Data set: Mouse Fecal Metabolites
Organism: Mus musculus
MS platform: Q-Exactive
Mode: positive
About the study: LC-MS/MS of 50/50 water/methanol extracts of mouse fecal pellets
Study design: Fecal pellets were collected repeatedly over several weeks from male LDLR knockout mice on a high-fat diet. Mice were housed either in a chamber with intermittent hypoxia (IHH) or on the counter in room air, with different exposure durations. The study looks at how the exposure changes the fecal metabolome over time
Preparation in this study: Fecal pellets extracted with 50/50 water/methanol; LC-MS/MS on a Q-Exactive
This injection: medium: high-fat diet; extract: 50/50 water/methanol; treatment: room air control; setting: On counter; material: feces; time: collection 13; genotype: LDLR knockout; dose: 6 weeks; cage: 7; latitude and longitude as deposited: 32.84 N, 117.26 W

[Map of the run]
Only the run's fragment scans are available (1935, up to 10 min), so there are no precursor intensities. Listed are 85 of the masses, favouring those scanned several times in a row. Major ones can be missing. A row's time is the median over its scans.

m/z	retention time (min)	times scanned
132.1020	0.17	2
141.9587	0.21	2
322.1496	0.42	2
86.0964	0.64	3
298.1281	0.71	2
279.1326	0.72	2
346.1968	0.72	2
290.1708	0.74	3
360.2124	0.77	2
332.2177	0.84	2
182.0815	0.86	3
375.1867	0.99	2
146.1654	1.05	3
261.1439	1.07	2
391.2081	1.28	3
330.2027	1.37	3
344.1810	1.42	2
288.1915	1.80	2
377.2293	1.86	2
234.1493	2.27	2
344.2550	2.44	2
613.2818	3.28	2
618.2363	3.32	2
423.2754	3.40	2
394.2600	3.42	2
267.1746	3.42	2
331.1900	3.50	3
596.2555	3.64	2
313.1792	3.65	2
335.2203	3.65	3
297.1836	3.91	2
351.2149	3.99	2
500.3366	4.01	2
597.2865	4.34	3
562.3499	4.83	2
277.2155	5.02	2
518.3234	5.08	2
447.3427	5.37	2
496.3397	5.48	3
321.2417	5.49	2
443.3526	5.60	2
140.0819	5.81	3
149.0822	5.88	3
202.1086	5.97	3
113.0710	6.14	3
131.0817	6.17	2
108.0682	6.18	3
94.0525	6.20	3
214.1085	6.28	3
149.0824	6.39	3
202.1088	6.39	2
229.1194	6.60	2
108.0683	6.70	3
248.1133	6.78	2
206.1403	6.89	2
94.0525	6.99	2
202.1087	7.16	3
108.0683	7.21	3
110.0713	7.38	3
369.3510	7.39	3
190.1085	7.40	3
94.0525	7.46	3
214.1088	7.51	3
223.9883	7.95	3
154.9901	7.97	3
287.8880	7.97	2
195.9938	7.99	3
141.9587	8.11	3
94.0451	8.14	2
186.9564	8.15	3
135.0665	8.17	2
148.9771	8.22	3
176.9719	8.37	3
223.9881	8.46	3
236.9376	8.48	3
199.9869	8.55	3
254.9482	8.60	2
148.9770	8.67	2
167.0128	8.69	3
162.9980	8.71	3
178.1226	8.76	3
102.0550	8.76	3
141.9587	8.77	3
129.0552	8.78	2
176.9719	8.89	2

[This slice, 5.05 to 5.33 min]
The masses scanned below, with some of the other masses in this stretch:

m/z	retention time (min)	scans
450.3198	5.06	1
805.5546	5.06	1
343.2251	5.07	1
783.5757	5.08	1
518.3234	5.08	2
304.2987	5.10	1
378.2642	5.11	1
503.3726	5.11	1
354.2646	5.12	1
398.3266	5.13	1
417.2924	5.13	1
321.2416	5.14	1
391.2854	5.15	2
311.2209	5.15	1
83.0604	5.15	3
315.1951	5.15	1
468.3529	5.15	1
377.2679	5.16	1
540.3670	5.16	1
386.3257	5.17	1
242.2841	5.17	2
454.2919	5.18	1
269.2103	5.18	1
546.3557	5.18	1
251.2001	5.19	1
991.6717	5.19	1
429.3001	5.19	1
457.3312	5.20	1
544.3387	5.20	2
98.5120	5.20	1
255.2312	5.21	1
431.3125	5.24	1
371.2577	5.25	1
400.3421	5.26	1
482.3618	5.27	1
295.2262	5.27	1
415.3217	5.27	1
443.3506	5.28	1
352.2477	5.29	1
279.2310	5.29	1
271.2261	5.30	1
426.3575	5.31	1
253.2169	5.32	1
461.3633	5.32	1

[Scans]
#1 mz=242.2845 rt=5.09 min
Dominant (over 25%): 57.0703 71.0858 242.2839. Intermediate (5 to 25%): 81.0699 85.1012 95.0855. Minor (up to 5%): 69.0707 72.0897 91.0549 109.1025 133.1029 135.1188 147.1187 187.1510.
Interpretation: Composition C16H36N+; not identified further. Likely class: Organonitrogen compounds.
Peaks:
57.0703: C4H9+
69.0707: C5H9+
71.0858: C5H11+
85.1012: C6H13+
242.2839: precursor

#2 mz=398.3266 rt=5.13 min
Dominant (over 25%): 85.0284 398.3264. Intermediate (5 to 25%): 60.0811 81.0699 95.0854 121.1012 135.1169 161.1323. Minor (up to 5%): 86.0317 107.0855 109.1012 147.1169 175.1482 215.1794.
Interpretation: Fragments are those of a acylcarnitine. Mass fits CAR 16:1, C23H43NO4, as [M+H]+.
Peaks:
60.0811: C3H10N+
81.0699: C6H9+
85.0284: C4H5O2+
95.0854: C7H11+
107.0855: C8H11+
109.1012: C8H13+
121.1012: C9H13+
135.1169: C10H15+
147.1169: C11H15+
161.1323: C12H17+
215.1794: C16H23+
398.3264: precursor

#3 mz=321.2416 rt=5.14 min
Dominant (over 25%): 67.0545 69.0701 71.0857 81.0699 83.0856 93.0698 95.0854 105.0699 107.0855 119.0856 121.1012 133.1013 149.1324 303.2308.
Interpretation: Likely formula C20H32O3 ([M+H]+, ion C20H33O3+).
Peaks:
67.0545: C5H7+
69.0701: C5H9+
71.0857: C5H11+
81.0699: C6H9+
83.0856: C6H11+
93.0698: C7H9+
95.0854: C7H11+
105.0699: C8H9+
107.0855: C8H11+
119.0856: C9H11+
121.1012: C9H13+
133.1013: C10H13+
149.1324: C11H17+
303.2308: C20H31O2+

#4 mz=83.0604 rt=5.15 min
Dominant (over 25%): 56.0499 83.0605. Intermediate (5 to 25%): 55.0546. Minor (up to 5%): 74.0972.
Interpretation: Likely formula C4H6N2 ([M+H]+, ion C4H7N2+).
Possible structures for C4H6N2 [M+H]+ (probability):
Fomepizole, Cc1cn[nH]c1: 0.48
4-methylimidazole, Cc1cnc[nH]1: 0.06
not listed: 0.46
Peaks:
56.0499: C3H6N+
83.0605: precursor

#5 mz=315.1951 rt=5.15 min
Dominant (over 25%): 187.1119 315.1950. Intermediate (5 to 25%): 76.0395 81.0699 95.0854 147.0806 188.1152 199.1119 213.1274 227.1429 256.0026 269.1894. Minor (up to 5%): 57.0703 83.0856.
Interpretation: Formula C20H26O3, ion [M+H]+. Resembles 1,4a-dimethyl-9-oxo-7-propan-2-yl-3,4,10,10a-tetrahydro-2H-phenanthrene-1-carboxylic acid (CC(C)c1ccc2c(c1)C(=O)CC1C(C)(C(=O)O)CCCC21C) but not peak for peak; possibly an isomer. Belongs to Prenol lipids.
Peaks:
147.0806: C10H11O+
187.1119: C13H15O+
199.1119: C14H15O+
213.1274: C15H17O+
227.1429: C16H19O+
269.1894: C19H25O+
315.1950: precursor

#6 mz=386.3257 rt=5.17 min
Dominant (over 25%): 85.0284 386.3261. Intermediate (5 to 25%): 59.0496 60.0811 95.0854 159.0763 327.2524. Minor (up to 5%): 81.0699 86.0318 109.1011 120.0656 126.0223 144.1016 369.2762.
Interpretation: [M+H]+ of CAR 15:0, C22H43NO4 (rule-based lipid annotation). Branching and the place of the chain on the backbone are not determined.
Peaks:
59.0496: C3H7O+
60.0811: C3H10N+
85.0284: C4H5O2+
95.0854: C7H11+
120.0656: C4H10NO3+
327.2524: C19H35O4+
386.3261: precursor

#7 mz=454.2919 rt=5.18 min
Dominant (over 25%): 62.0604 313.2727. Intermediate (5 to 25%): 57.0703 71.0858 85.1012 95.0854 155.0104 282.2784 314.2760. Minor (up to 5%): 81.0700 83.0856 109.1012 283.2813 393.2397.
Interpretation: LPE 16:0, C21H44NO7P, [M+H]+; lysophosphatidylethanolamine by its class-specific fragments.
Peaks:
57.0703: C4H9+
62.0604: C2H8NO+
71.0858: C5H11+
81.0700: C6H9+
83.0856: C6H11+
85.1012: C6H13+
95.0854: C7H11+
109.1012: C8H13+
155.0104: C3H8O5P+
282.2784: C18H36NO+
313.2727: C19H37O3+
393.2397: C19H38O6P+

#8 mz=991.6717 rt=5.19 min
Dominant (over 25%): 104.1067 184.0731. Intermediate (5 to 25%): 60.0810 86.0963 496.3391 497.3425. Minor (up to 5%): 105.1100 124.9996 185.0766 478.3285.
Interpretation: Composition C48H101N2O14P2+; not identified further. Likely class: Glycerophospholipids.
Peaks:
60.0810: C3H10N+
86.0963: C5H12N+
104.1067: C5H14NO+
124.9996: C2H6O4P+
184.0731: C5H15NO4P+

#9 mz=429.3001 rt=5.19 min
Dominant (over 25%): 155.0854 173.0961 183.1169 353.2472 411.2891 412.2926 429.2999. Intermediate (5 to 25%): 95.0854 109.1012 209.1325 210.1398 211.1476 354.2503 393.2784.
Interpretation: Composition C27H41O4+; not identified further. Likely class: Steroids and steroid derivatives.
Peaks:
95.0854: C7H11+
109.1012: C8H13+
155.0854: C12H11+
173.0961: C12H13O+
183.1169: C14H15+
209.1325: C16H17+
211.1476: C16H19+
353.2472: C24H33O2+
393.2784: C27H37O2+
411.2891: C27H39O3+
429.2999: precursor

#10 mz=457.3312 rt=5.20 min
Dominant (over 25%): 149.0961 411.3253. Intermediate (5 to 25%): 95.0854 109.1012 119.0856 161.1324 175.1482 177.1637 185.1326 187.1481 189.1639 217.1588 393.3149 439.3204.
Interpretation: Level 3: related to the [M+H]+ ion of Betulonic acid, C=C(C)C1CCC2(C(=O)O)CCC3(C)C(CCC4C5(C)CCC(=O)C(C)(C)C5CCC43C)C12, with +O -CH2 (+1.9793 Da). So [M+H]+ of C29H44O4. Treat the relationship as a lead only.
Peaks:
95.0854: C7H11+
109.1012: C8H13+
119.0856: C9H11+
149.0961: C10H13O+
161.1324: C12H17+
175.1482: C13H19+
177.1637: C13H21+
185.1326: C14H17+
187.1481: C14H19+
189.1639: C14H21+
217.1588: C15H21O+
393.3149: C28H41O+
411.3253: C28H43O2+
439.3204: C29H43O3+

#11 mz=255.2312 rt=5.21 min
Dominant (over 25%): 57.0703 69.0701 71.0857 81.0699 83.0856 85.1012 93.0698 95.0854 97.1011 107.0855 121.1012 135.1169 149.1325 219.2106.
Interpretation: Composition C16H31O2+; not identified further. Likely class: Fatty Acyls.
Peaks:
57.0703: C4H9+
69.0701: C5H9+
71.0857: C5H11+
81.0699: C6H9+
83.0856: C6H11+
85.1012: C6H13+
93.0698: C7H9+
95.0854: C7H11+
97.1011: C7H13+
107.0855: C8H11+
121.1012: C9H13+
135.1169: C10H15+
219.2106: C16H27+

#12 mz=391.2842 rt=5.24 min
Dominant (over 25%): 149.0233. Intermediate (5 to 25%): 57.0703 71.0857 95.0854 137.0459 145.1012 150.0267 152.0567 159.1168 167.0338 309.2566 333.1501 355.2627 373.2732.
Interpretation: Composition C24H39O4+; not identified further.
Peaks:
57.0703: C4H9+
71.0857: C5H11+
95.0854: C7H11+
145.1012: C11H13+
149.0233: C8H5O3+
159.1168: C12H15+
167.0338: C8H7O4+
309.2566: C23H33+
355.2627: C24H35O2+
373.2732: C24H37O3+

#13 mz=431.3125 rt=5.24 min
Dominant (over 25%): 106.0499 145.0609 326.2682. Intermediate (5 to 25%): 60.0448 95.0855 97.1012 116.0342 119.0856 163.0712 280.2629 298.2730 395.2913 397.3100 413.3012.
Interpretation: Likely formula C22H42N2O6 ([M+H]+, ion C22H43N2O6+). Likely class: Carboxylic acids and derivatives.
Peaks:
60.0448: C2H6NO+
95.0855: C7H11+
97.1012: C7H13+
106.0499: C3H8NO3+
116.0342: C4H6NO3+
119.0856: C9H11+
145.0609: C5H9N2O3+
163.0712: C5H11N2O4+
280.2629: C18H34NO+
298.2730: C18H36NO2+
326.2682: C19H36NO3+
395.2913: C22H39N2O4+
413.3012: C22H41N2O5+

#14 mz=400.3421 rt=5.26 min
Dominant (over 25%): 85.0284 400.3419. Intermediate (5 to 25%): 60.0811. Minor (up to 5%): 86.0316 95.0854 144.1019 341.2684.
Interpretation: Composition C23H46NO4+; not identified further. Likely class: Fatty Acyls.
Peaks:
60.0811: C3H10N+
85.0284: C4H5O2+
341.2684: C20H37O4+
400.3419: precursor

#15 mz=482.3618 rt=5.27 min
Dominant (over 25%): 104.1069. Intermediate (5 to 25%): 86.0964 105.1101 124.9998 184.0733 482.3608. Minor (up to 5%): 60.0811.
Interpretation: LPC O-16:0, C24H52NO6P, [M+H]+ (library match). (ether lysophosphatidylcholine).
Peaks:
60.0811: C3H10N+
86.0964: C5H12N+
104.1069: C5H14NO+
124.9998: C2H6O4P+
184.0733: C5H15NO4P+
482.3608: precursor

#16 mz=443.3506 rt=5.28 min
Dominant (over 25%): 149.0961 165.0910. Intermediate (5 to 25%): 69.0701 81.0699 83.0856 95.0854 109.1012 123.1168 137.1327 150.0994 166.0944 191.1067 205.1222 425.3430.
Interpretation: Composition C29H47O3+; not identified further. Likely class: Prenol lipids.
Possible structures (probability):
13'-carboxy-alpha-tocopherol, Cc1c(C)c2c(c(C)c1O)CCC(C)(CCCC(C)CCCC(C)CCCC(C)C(=O)O)O2 as [M+H-H2O]+: 0.14
CC(C)=CCCC(C)=CCCC(C)=CCCC(C)(O)CCc1c(C)c(O)c(C)c(C)c1O as [M+H]+: 0.13
not listed: 0.73
Peaks:
69.0701: C5H9+
81.0699: C6H9+
83.0856: C6H11+
95.0854: C7H11+
109.1012: C8H13+
123.1168: C9H15+
137.1327: C10H17+
149.0961: C10H13O+
165.0910: C10H13O2+
191.1067: C12H15O2+
205.1222: C13H17O2+
425.3430: C29H45O2+

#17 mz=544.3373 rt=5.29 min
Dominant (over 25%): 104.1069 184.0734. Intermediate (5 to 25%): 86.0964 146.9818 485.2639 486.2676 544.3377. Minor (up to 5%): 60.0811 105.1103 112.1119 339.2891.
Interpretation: [M+Na]+ of LPC 18:1, C26H52NO7P; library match, given at the level the spectrum supports. Double-bond position and branching are not determined. Belongs to lysophosphatidylcholine.
Peaks:
86.0964: C5H12N+
104.1069: C5H14NO+
146.9818: C2H5NaO4P+
485.2639: C23H43NaO7P+
544.3377: precursor

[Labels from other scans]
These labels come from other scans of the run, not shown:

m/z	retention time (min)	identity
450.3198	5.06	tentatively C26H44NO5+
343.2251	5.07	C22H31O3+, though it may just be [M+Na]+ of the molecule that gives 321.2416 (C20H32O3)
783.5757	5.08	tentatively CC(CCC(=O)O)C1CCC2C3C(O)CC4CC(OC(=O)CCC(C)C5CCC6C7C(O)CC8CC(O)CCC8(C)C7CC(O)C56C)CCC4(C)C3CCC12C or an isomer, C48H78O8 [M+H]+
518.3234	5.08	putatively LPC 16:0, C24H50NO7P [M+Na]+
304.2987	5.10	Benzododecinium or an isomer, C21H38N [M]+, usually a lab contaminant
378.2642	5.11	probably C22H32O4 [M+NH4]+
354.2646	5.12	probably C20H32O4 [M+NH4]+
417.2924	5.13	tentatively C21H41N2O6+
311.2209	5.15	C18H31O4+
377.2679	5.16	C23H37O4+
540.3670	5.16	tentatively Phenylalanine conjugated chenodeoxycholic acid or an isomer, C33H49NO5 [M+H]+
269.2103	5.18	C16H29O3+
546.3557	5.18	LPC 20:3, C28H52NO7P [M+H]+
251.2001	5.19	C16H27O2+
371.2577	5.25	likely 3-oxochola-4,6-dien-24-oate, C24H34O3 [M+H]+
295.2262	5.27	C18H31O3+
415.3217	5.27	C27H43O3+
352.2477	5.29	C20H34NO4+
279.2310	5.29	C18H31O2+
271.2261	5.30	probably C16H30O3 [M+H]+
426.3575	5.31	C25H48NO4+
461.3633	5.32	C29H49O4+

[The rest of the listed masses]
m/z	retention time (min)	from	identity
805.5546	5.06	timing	probably [M+Na]+ of the molecule that gives 783.5757 (C48H78O8)
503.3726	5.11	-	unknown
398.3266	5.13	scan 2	CAR 16:1, C23H43NO4 [M+H]+
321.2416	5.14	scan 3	probably C20H32O3 [M+H]+
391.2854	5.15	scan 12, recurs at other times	C24H39O4+ (perhaps background, or a peak's tail)
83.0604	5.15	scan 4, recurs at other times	probably C4H6N2 [M+H]+ (perhaps background, or a peak's tail)
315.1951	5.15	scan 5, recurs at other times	tentatively 1,4a-dimethyl-9-oxo-7-propan-2-yl-3,4,10,10a-tetrahydro-2H-phenanthrene-1-carboxylic acid or an isomer, C20H26O3 [M+H]+ (perhaps background, or a peak's tail)
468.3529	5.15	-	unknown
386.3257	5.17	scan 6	CAR 15:0, C22H43NO4 [M+H]+
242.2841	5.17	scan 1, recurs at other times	C16H36N+ (perhaps background, or a peak's tail)
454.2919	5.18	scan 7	LPE 16:0, C21H44NO7P [M+H]+
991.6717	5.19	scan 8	C48H101N2O14P2+
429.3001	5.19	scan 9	C27H41O4+
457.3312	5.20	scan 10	probably C29H44O4 [M+H]+
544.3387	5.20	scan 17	putatively LPC 18:1, C26H52NO7P [M+Na]+
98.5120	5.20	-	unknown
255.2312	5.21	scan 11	C16H31O2+
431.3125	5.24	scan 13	probably C22H42N2O6 [M+H]+
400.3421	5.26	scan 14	C23H46NO4+
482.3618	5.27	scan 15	putatively LPC O-16:0, C24H52NO6P [M+H]+
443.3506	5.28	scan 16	C29H47O3+
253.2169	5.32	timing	probably [M+H-H2O]+ of the molecule that gives 271.2261 (C16H30O3)

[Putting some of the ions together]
- At 5.08 min, 2 masses probably come from one molecule, tentatively CC(CCC(=O)O)C1CCC2C3C(O)CC4CC(OC(=O)CCC(C)C5CCC6C7C(O)CC8CC(O)CCC8(C)C7CC(O)C56C)CCC4(C)C3CCC12C or an isomer (C48H78O8): 783.5757 [M+H]+ and 805.5546 [M+Na]+.
- At 5.30 min, 2 masses probably come from one molecule, C16H30O3: 271.2261 [M+H]+ and 253.2169 [M+H-H2O]+.